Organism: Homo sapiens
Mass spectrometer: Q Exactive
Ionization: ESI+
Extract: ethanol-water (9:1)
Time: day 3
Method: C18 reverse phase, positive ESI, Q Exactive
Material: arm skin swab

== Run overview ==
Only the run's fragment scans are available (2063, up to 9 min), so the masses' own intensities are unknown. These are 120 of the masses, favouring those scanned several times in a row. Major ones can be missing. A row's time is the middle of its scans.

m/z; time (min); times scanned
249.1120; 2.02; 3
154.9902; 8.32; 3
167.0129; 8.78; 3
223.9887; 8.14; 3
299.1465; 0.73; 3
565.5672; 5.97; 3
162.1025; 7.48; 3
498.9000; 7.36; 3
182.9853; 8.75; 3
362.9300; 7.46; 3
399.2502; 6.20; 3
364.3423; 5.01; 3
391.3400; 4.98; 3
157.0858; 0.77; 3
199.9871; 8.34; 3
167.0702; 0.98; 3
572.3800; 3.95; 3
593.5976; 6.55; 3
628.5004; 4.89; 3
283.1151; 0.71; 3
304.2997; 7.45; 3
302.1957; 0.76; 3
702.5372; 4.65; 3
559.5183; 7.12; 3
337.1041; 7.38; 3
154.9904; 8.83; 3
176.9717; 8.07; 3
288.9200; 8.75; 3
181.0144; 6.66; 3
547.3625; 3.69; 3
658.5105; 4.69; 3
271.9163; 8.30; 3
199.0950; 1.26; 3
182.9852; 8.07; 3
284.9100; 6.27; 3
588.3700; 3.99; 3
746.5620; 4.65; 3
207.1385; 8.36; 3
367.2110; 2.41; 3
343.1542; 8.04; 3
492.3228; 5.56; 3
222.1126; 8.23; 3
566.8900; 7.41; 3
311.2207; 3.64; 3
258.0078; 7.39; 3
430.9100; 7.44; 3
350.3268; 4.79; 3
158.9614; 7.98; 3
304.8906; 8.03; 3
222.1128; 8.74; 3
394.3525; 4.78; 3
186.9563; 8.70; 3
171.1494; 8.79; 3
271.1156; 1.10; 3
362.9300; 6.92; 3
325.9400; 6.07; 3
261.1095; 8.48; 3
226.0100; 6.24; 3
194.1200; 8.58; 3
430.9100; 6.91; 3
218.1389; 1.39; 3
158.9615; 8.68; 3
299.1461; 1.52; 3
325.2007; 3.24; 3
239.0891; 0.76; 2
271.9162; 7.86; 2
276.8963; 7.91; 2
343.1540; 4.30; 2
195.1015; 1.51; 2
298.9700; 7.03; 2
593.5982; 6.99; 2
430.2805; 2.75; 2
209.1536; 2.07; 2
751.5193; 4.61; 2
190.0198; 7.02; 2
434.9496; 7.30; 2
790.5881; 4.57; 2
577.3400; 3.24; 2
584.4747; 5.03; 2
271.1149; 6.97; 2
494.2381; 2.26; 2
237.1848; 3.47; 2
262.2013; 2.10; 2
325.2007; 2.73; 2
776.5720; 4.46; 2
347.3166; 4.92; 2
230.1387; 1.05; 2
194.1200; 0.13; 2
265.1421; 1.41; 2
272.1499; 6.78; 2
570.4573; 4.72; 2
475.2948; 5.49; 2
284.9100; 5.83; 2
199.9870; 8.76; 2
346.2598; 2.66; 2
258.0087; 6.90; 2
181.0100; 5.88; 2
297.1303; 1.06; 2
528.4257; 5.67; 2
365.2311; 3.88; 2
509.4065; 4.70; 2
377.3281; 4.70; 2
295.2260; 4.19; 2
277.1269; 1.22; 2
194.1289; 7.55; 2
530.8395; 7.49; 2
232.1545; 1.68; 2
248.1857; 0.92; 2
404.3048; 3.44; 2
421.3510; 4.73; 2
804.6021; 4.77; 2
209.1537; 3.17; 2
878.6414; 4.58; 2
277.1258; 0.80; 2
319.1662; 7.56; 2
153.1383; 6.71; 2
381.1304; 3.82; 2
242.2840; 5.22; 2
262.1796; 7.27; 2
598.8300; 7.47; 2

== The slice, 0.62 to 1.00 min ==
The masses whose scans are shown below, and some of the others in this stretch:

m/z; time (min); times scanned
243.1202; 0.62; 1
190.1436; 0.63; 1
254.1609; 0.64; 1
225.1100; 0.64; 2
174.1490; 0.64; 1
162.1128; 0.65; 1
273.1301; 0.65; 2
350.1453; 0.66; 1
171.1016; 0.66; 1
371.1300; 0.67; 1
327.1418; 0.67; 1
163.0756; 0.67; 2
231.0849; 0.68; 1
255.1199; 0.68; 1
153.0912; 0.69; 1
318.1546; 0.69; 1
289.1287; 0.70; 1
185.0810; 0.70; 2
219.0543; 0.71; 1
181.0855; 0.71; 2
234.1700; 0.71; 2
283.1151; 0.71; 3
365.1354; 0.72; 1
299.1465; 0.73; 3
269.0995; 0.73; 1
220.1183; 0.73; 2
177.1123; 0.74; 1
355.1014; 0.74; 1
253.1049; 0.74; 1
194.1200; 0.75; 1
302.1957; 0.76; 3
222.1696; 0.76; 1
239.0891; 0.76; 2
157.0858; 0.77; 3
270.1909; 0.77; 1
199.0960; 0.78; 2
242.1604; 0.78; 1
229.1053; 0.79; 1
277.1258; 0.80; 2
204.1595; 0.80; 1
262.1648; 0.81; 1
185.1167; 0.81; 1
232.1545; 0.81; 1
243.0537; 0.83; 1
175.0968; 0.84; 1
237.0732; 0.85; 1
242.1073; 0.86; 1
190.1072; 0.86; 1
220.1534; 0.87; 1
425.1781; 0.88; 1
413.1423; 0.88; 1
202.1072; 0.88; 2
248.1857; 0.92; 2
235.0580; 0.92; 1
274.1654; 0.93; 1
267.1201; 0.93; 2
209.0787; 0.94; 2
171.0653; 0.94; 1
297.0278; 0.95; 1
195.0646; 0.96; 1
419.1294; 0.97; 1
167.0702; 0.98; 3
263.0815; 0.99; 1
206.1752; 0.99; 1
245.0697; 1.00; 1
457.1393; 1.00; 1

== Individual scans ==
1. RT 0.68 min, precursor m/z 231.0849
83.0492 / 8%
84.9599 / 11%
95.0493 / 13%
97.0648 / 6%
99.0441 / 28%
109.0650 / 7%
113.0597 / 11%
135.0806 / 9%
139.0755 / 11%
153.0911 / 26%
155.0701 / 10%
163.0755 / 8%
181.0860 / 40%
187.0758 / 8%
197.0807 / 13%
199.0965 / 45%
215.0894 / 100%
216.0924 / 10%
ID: Best ion formula, uncertain: C10H15O6+. This spectrum alone may not be enough to confirm it.

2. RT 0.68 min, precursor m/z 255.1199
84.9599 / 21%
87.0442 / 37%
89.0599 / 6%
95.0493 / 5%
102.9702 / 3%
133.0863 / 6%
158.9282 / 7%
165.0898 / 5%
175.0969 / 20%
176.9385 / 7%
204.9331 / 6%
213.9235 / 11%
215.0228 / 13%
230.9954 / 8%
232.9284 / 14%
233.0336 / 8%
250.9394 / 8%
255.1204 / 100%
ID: Best ion formula, uncertain: C11H20NaO5+. This scan alone may not settle the call.

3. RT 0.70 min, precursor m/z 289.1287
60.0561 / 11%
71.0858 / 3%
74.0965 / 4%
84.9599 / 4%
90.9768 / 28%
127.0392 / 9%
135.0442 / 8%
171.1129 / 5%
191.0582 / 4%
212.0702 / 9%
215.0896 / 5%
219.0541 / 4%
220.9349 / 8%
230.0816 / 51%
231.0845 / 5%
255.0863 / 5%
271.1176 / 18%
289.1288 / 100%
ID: Likely formula C14H16N4O3 ([M+H]+, ion C14H17N4O3+). This scan alone may not settle the call. Confidence 0.70.
Candidates for C14H16N4O3 [M+H]+, with the chance of each: Piromidic acid, CCn1cc(C(=O)O)c(=O)c2cnc(N3CCCC3)nc21 0.22; something else 0.78
Peak assignments: 71.0858 C5H11+; 74.0965 C4H12N+; 127.0392 C6H7O3+; 135.0442 C8H7O2+; 212.0702 C13H10NO2+; 230.0816 C13H12NO3+; 255.0863 C13H11N4O2+; 271.1176 C14H15N4O2+; 289.1288 C14H17N4O3+ precursor

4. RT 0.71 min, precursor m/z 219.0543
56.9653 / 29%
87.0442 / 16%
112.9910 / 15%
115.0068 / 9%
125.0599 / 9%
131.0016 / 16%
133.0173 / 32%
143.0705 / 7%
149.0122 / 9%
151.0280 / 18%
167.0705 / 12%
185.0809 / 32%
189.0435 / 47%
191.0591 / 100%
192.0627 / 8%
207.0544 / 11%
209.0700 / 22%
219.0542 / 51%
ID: Probably not a sample metabolite as such: calcium adduct ion, CaC7H15O5+. This scan alone may not settle the call. Confidence 0.95.

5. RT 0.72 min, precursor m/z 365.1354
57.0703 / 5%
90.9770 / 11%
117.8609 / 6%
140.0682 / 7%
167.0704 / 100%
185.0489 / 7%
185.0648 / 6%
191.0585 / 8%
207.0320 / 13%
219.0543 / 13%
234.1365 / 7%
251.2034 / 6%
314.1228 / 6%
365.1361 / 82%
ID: Best ion formula, uncertain: C20H22NaO5+. This ion alone may not settle the call. Confidence 0.84.
Peak assignments: 57.0703 C4H9+; 167.0704 C9H11O3+; 365.1361 C20H22NaO5+ precursor

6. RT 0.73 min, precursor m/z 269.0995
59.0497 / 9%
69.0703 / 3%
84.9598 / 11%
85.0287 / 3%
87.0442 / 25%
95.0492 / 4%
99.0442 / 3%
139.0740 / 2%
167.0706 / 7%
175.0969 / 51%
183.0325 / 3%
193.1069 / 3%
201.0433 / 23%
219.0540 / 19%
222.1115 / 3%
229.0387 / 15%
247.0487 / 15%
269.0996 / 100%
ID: Likely formula C11H18O6 ([M+Na]+, ion C11H18NaO6+). This scan alone may not settle the call. Confidence 0.71.
Peak assignments: 59.0497 C3H7O+; 69.0703 C5H9+; 85.0287 C4H5O2+; 87.0442 C4H7O2+; 95.0492 C6H7O+; 99.0442 C5H7O2+; 167.0706 C9H11O3+; 175.0969 C8H15O4+; 193.1069 C8H17O5+; 269.0996 C11H18NaO6+ precursor

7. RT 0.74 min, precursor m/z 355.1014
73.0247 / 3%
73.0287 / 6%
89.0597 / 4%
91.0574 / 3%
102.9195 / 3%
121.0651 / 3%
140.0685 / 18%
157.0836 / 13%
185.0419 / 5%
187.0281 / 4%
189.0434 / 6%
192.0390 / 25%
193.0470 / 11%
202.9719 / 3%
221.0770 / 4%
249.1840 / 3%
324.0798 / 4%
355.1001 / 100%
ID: Likely formula C14H20O9 ([M+Na]+, ion C14H20NaO9+). This scan alone may not settle the call. Confidence 0.76.
Candidates for C14H20O9 [M+Na]+, with the chance of each: Leonuriside A, COc1cc(O)cc(OC)c1OC1OC(CO)C(O)C(O)C1O 0.23; Koaburaside, COc1cc(OC2OC(CO)C(O)C(O)C2O)cc(OC)c1O 0.11; something else 0.66
Peak assignments: 73.0287 C3H5O2+; 89.0597 C4H9O2+; 121.0651 C8H9O+; 157.0836 C6H14NaO3+; 185.0419 C6H10NaO5+; 192.0390 C8H9NaO4+•; 193.0470 C8H10NaO4+; 324.0798 C13H17NaO8+•; 355.1001 C14H20NaO9+ precursor

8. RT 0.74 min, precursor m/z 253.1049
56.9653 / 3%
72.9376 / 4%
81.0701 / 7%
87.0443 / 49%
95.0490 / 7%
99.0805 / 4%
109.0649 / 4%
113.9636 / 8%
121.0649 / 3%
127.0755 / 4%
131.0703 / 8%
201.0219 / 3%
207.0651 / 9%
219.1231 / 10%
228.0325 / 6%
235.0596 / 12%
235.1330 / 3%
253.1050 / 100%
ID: Best ion formula, uncertain: C11H18NaO5+. Confidence 0.61.
Candidates for C11H18O5 [M+Na]+, with the chance of each: 2-[2-(2-prop-2-ynoxyethoxy)ethoxy]ethyl acetate, C#CCOCCOCCOCCOC(C)=O 0.16; something else 0.84
Peak assignments: 81.0701 C6H9+; 87.0443 C4H7O2+; 95.0490 C6H7O+; 99.0805 C6H11O+; 109.0649 C7H9O+; 121.0649 C8H9O+; 127.0755 C7H11O2+; 131.0703 C6H11O3+; 253.1050 C11H18NaO5+ precursor

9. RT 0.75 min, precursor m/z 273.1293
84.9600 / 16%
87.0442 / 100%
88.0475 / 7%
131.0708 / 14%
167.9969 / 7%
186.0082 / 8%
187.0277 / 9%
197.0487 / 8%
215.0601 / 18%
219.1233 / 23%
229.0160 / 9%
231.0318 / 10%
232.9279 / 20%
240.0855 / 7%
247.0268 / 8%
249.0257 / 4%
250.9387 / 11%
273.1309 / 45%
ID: Best ion formula, uncertain: C11H22NaO6+. This scan alone may not settle the call. Confidence 0.68.
Peak assignments: 87.0442 C4H7O2+; 131.0708 C6H11O3+; 219.1233 C10H19O5+; 273.1309 C11H22NaO6+ precursor

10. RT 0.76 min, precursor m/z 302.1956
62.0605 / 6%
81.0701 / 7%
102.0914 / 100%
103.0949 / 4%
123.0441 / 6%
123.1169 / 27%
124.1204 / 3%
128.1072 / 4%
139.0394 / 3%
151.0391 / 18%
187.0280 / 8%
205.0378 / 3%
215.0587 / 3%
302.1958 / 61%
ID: Likely CC1(C)CC(OC(=O)CCC(=O)O)CC(C)(C)N1CCO (C15H27NO5, [M+H]+). Confidence 0.70.
Candidates for C15H27NO5 [M+H]+, with the chance of each: CC1(C)CC(OC(=O)CCC(=O)O)CC(C)(C)N1CCO 0.70; something else 0.30
Peak assignments: 62.0605 C2H8NO+; 81.0701 C6H9+; 102.0914 C5H12NO+; 123.0441 C7H7O2+; 123.1169 C9H15+; 151.0391 C8H7O3+; 302.1958 C15H28NO5+ precursor

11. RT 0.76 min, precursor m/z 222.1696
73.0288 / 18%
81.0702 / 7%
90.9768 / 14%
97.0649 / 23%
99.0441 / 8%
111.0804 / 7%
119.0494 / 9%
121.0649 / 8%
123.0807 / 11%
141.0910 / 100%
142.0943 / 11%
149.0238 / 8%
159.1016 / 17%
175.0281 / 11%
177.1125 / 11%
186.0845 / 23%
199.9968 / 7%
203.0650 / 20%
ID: Likely formula C10H20O4 ([M+NH4]+, ion C10H24NO4+). Confidence 0.76.
Peak assignments: 73.0288 C3H5O2+; 81.0702 C6H9+; 97.0649 C6H9O+; 99.0441 C5H7O2+; 111.0804 C7H11O+; 121.0649 C8H9O+; 141.0910 C8H13O2+; 159.1016 C8H15O3+; 177.1125 C8H17O4+

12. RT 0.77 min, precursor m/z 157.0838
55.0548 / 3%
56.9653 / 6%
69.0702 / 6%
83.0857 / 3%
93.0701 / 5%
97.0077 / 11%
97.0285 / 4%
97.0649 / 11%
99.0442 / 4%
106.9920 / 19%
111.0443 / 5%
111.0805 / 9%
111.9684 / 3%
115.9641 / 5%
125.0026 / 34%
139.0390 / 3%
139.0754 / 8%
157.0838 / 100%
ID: Best ion formula, uncertain: C6H14NaO3+.

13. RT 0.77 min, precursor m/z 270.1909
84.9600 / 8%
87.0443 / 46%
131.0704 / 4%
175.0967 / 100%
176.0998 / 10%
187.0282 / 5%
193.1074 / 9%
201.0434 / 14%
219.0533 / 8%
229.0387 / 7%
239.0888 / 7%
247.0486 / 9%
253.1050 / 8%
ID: Best ion formula, uncertain: C11H28NO6+. Confidence 0.65.
Peak assignments: 87.0443 C4H7O2+; 131.0704 C6H11O3+; 175.0967 C8H15O4+; 193.1074 C8H17O5+

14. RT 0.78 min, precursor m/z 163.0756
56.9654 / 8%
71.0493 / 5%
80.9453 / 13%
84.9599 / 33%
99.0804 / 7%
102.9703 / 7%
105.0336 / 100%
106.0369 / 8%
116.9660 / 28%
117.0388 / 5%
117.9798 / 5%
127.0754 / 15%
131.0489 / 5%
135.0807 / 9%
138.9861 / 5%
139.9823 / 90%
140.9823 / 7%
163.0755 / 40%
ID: Composition C10H11O2+; not identified further. May be an in-source fragment. Much of the strong signal is not assigned to this ion.

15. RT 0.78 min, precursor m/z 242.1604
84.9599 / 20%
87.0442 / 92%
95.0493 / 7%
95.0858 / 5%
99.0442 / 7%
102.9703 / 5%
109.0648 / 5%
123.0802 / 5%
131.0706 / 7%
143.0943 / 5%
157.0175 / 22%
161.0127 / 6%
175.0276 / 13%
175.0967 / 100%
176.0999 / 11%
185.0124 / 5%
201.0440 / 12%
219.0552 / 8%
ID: Likely formula C9H20O6 ([M+NH4]+, ion C9H24NO6+). Confidence 0.76.
Peak assignments: 87.0442 C4H7O2+; 95.0493 C6H7O+; 95.0858 C7H11+; 99.0442 C5H7O2+; 109.0648 C7H9O+; 131.0706 C6H11O3+; 175.0967 C8H15O4+

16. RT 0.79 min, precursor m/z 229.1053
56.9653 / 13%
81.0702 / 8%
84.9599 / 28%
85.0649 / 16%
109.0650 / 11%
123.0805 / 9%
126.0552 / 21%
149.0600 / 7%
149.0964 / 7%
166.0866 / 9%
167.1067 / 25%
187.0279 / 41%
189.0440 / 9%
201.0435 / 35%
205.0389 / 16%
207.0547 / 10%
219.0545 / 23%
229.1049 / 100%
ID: Best ion formula, uncertain: C9H18NaO5+. This scan alone may not settle the call. Much of the strong signal is not assigned to this ion.

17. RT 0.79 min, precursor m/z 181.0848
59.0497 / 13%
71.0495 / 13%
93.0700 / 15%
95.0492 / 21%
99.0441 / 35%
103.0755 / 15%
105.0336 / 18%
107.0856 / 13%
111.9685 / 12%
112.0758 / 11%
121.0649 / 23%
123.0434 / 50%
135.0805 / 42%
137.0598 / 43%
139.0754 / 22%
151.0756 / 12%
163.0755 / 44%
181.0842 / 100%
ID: Mass differences fit H2O to 163.0755, C2H2O to 139.0754, CH2O2 to 135.0805, C2H4O2 to 121.0649. Small ions: 107.0856 C8H11+, 93.0700 C7H9+, 71.0495 C4H7O+, 59.0497 C3H7O+.

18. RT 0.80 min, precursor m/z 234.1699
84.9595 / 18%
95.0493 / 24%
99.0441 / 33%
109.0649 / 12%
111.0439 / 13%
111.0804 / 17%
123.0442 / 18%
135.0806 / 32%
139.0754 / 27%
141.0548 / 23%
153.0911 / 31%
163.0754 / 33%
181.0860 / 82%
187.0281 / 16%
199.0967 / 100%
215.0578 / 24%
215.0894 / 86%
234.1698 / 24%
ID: Likely formula C11H20O4 ([M+NH4]+, ion C11H24NO4+). Much of the strong signal is not assigned to this ion.

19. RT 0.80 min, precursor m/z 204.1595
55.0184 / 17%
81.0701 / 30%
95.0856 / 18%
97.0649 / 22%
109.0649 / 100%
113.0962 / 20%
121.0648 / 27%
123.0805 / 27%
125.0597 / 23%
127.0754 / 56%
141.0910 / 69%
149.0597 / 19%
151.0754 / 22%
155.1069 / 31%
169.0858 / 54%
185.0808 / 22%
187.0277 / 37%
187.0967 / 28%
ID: Likely formula C10H18O3 ([M+NH4]+, ion C10H22NO3+). Confidence 0.79.
Peak assignments: 55.0184 C3H3O+; 81.0701 C6H9+; 95.0856 C7H11+; 97.0649 C6H9O+; 109.0649 C7H9O+; 113.0962 C7H13O+; 127.0754 C7H11O2+; 141.0910 C8H13O2+; 155.1069 C9H15O2+

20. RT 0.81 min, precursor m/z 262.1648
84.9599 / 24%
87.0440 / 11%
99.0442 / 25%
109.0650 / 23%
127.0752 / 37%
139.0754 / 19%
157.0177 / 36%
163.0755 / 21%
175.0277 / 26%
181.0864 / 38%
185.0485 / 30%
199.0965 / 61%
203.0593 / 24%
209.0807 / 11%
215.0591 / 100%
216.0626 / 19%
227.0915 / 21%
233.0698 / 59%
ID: Composition C12H24NO5+; not identified further. This scan alone may not settle the call. Much of the strong signal is not assigned to this ion.

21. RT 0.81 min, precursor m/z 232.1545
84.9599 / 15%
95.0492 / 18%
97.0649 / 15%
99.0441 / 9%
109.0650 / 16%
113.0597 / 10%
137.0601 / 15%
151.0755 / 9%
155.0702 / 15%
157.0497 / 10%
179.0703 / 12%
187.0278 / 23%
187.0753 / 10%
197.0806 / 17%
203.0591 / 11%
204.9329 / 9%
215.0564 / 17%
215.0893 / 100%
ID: Likely formula C11H18O4 ([M+NH4]+, ion C11H22NO4+). Much of the strong signal is not assigned to this ion.

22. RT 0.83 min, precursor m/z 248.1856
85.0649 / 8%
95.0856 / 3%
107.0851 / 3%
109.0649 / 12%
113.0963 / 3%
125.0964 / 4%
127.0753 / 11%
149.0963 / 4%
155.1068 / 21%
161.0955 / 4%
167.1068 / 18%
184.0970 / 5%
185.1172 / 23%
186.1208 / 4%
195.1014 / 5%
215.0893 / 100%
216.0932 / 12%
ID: Likely formula C12H22O4 ([M+NH4]+, ion C12H26NO4+).

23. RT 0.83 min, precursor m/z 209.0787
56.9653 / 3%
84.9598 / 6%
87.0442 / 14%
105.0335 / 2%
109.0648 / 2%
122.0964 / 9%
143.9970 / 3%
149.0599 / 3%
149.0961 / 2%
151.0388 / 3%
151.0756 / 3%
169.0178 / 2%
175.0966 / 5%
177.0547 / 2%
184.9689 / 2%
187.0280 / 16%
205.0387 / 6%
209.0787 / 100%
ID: Composition C9H14NaO4+; not identified further. This ion alone may not settle the call.

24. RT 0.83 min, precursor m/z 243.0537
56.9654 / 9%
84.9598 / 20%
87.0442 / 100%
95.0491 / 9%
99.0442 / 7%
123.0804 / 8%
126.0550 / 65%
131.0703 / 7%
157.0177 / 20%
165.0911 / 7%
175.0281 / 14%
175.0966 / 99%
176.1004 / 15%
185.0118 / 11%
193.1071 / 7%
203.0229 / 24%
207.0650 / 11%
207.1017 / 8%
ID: Small ions: 87.0442 C4H7O2+.

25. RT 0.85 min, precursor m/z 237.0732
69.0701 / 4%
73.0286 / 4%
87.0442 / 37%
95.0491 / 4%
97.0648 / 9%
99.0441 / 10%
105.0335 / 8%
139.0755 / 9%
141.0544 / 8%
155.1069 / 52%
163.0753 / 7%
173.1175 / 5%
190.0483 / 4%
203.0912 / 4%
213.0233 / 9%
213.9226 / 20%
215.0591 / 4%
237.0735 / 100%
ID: Likely formula C10H14O5 ([M+Na]+, ion C10H14NaO5+). This scan alone may not settle the call. Confidence 0.73.
Peak assignments: 69.0701 C5H9+; 73.0286 C3H5O2+; 87.0442 C4H7O2+; 95.0491 C6H7O+; 97.0648 C6H9O+; 99.0441 C5H7O2+; 105.0335 C7H5O+; 139.0755 C8H11O2+; 141.0544 C7H9O3+; 163.0753 C10H11O2+; 237.0735 C10H14NaO5+ precursor

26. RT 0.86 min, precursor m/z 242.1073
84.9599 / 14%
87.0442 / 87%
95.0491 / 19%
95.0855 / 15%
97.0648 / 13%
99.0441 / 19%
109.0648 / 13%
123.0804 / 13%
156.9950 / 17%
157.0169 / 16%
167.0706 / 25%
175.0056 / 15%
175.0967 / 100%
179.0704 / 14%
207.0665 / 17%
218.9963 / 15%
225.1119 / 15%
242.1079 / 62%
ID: Small ions: 95.0855 C7H11+.

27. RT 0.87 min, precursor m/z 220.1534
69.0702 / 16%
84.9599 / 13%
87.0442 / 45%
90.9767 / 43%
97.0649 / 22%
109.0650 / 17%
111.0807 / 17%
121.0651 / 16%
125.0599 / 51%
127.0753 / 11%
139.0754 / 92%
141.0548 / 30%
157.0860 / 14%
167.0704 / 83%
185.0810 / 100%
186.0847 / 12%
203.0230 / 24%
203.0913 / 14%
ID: Likely formula C10H18O4 ([M+NH4]+, ion C10H22NO4+). This scan alone may not settle the call. Confidence 0.83.
Peak assignments: 69.0702 C5H9+; 87.0442 C4H7O2+; 97.0649 C6H9O+; 109.0650 C7H9O+; 111.0807 C7H11O+; 121.0651 C8H9O+; 125.0599 C7H9O2+; 127.0753 C7H11O2+; 139.0754 C8H11O2+; 157.0860 C8H13O3+

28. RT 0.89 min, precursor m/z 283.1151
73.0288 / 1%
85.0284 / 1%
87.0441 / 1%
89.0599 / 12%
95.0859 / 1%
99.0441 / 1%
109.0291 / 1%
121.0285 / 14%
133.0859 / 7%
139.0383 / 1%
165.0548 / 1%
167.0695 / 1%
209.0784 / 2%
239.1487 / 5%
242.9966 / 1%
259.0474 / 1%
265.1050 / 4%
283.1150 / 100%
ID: Best ion formula, uncertain: C12H20NaO6+. This scan alone may not settle the call. Confidence 0.82.
Peak assignments: 73.0288 C3H5O2+; 85.0284 C4H5O2+; 87.0441 C4H7O2+; 89.0599 C4H9O2+; 95.0859 C7H11+; 99.0441 C5H7O2+; 109.0291 C6H5O2+; 121.0285 C7H5O2+; 133.0859 C6H13O3+; 139.0383 C7H7O3+; 165.0548 C9H9O3+; 167.0695 C9H11O3+; 209.0784 C9H14NaO4+; 265.1050 C12H18NaO5+; 283.1150 C12H20NaO6+ precursor

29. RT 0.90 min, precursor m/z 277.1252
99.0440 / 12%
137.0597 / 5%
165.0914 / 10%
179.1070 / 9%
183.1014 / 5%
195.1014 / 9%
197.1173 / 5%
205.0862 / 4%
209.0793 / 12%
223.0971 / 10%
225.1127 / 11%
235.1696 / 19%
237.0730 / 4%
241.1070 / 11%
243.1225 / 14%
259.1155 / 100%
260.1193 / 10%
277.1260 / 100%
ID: Likely formula C10H22O7 ([M+Na]+, ion C10H22NaO7+). Confidence 0.73.
Peak assignments: 99.0440 C5H7O2+; 137.0597 C8H9O2+; 183.1014 C10H15O3+; 259.1155 C10H20NaO6+; 277.1260 C10H22NaO7+ precursor

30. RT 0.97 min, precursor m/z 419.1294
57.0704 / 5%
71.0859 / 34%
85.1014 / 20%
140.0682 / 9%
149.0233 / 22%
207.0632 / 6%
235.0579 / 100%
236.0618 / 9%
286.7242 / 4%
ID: Small ions: 85.1014 C6H13+, 71.0859 C5H11+.

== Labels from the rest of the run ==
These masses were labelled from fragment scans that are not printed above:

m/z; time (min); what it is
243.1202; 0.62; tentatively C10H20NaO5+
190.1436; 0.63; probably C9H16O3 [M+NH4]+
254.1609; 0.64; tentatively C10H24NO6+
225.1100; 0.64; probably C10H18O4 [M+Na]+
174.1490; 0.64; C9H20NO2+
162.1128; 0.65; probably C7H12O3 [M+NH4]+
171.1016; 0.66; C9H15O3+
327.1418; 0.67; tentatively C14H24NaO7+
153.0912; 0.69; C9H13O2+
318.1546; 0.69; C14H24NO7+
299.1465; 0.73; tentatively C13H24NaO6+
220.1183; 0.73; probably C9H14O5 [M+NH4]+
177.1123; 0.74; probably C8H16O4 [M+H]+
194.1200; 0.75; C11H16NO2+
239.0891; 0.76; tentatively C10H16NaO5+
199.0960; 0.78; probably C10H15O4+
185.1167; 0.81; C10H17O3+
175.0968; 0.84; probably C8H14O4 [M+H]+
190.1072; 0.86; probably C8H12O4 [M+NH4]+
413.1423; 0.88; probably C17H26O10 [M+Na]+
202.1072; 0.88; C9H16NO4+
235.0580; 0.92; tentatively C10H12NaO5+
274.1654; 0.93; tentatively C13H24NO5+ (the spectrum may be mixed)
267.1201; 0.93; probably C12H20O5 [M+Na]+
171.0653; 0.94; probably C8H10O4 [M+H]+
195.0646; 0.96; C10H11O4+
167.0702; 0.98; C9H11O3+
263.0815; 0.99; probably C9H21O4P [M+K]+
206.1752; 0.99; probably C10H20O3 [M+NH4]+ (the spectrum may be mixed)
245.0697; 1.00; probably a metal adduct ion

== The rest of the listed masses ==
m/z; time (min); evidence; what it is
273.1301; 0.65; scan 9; tentatively C11H22NaO6+
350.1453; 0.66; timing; probably [M+NH4]+ of the molecule that gives 355.1014 (C14H20O9)
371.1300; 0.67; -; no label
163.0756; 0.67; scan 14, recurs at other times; probably C10H11O2+ (the spectrum may be mixed) (perhaps background, or a peak's tail)
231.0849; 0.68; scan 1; tentatively C10H15O6+
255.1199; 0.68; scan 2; tentatively C11H20NaO5+
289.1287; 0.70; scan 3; probably C14H16N4O3 [M+H]+
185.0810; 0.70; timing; probably [M+H-H2O]+ of the molecule that gives 220.1183 (C9H14O5)
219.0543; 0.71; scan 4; probably a calcium adduct ion
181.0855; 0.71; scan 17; no label
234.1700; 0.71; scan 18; probably C11H20O4 [M+NH4]+ (the spectrum may be mixed)
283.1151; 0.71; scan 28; tentatively C12H20NaO6+
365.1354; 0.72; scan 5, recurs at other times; tentatively C20H22NaO5+ (perhaps background, or a peak's tail)
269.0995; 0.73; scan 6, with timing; probably C11H18O6 [M+Na]+, though it may just be [M+2Na-H]+ of the molecule that gives 242.1604 (C9H20O6)
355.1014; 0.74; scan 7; probably C14H20O9 [M+Na]+
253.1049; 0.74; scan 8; tentatively C11H18NaO5+
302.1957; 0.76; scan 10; likely CC1(C)CC(OC(=O)CCC(=O)O)CC(C)(C)N1CCO, C15H27NO5 [M+H]+, usually a lab contaminant
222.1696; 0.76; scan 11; probably C10H20O4 [M+NH4]+
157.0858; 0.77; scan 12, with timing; tentatively C6H14NaO3+, though it may just be [M+H-H2O]+ of the molecule that gives 175.0968 (C8H14O4)
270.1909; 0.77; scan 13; tentatively C11H28NO6+
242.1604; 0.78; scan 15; probably C9H20O6 [M+NH4]+
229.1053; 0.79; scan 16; tentatively C9H18NaO5+ (the spectrum may be mixed)
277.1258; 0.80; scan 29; probably C10H22O7 [M+Na]+
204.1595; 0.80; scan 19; probably C10H18O3 [M+NH4]+
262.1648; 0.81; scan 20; probably C12H24NO5+ (the spectrum may be mixed)
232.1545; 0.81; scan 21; probably C11H18O4 [M+NH4]+ (the spectrum may be mixed)
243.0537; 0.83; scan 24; no label
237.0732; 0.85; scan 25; probably C10H14O5 [M+Na]+
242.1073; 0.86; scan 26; no label
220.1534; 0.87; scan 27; probably C10H18O4 [M+NH4]+
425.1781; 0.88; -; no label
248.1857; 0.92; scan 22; probably C12H22O4 [M+NH4]+
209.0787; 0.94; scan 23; probably C9H14NaO4+
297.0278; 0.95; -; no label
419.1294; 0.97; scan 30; no label
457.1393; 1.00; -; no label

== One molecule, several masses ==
- At 0.73 min, 2 masses probably come from one molecule, C9H14O5: 220.1183 [M+NH4]+ and 185.0810 [M+H-H2O]+.
- At 0.74 min, 2 masses probably come from one molecule, C14H20O9: 355.1014 [M+Na]+ and 350.1453 [M+NH4]+.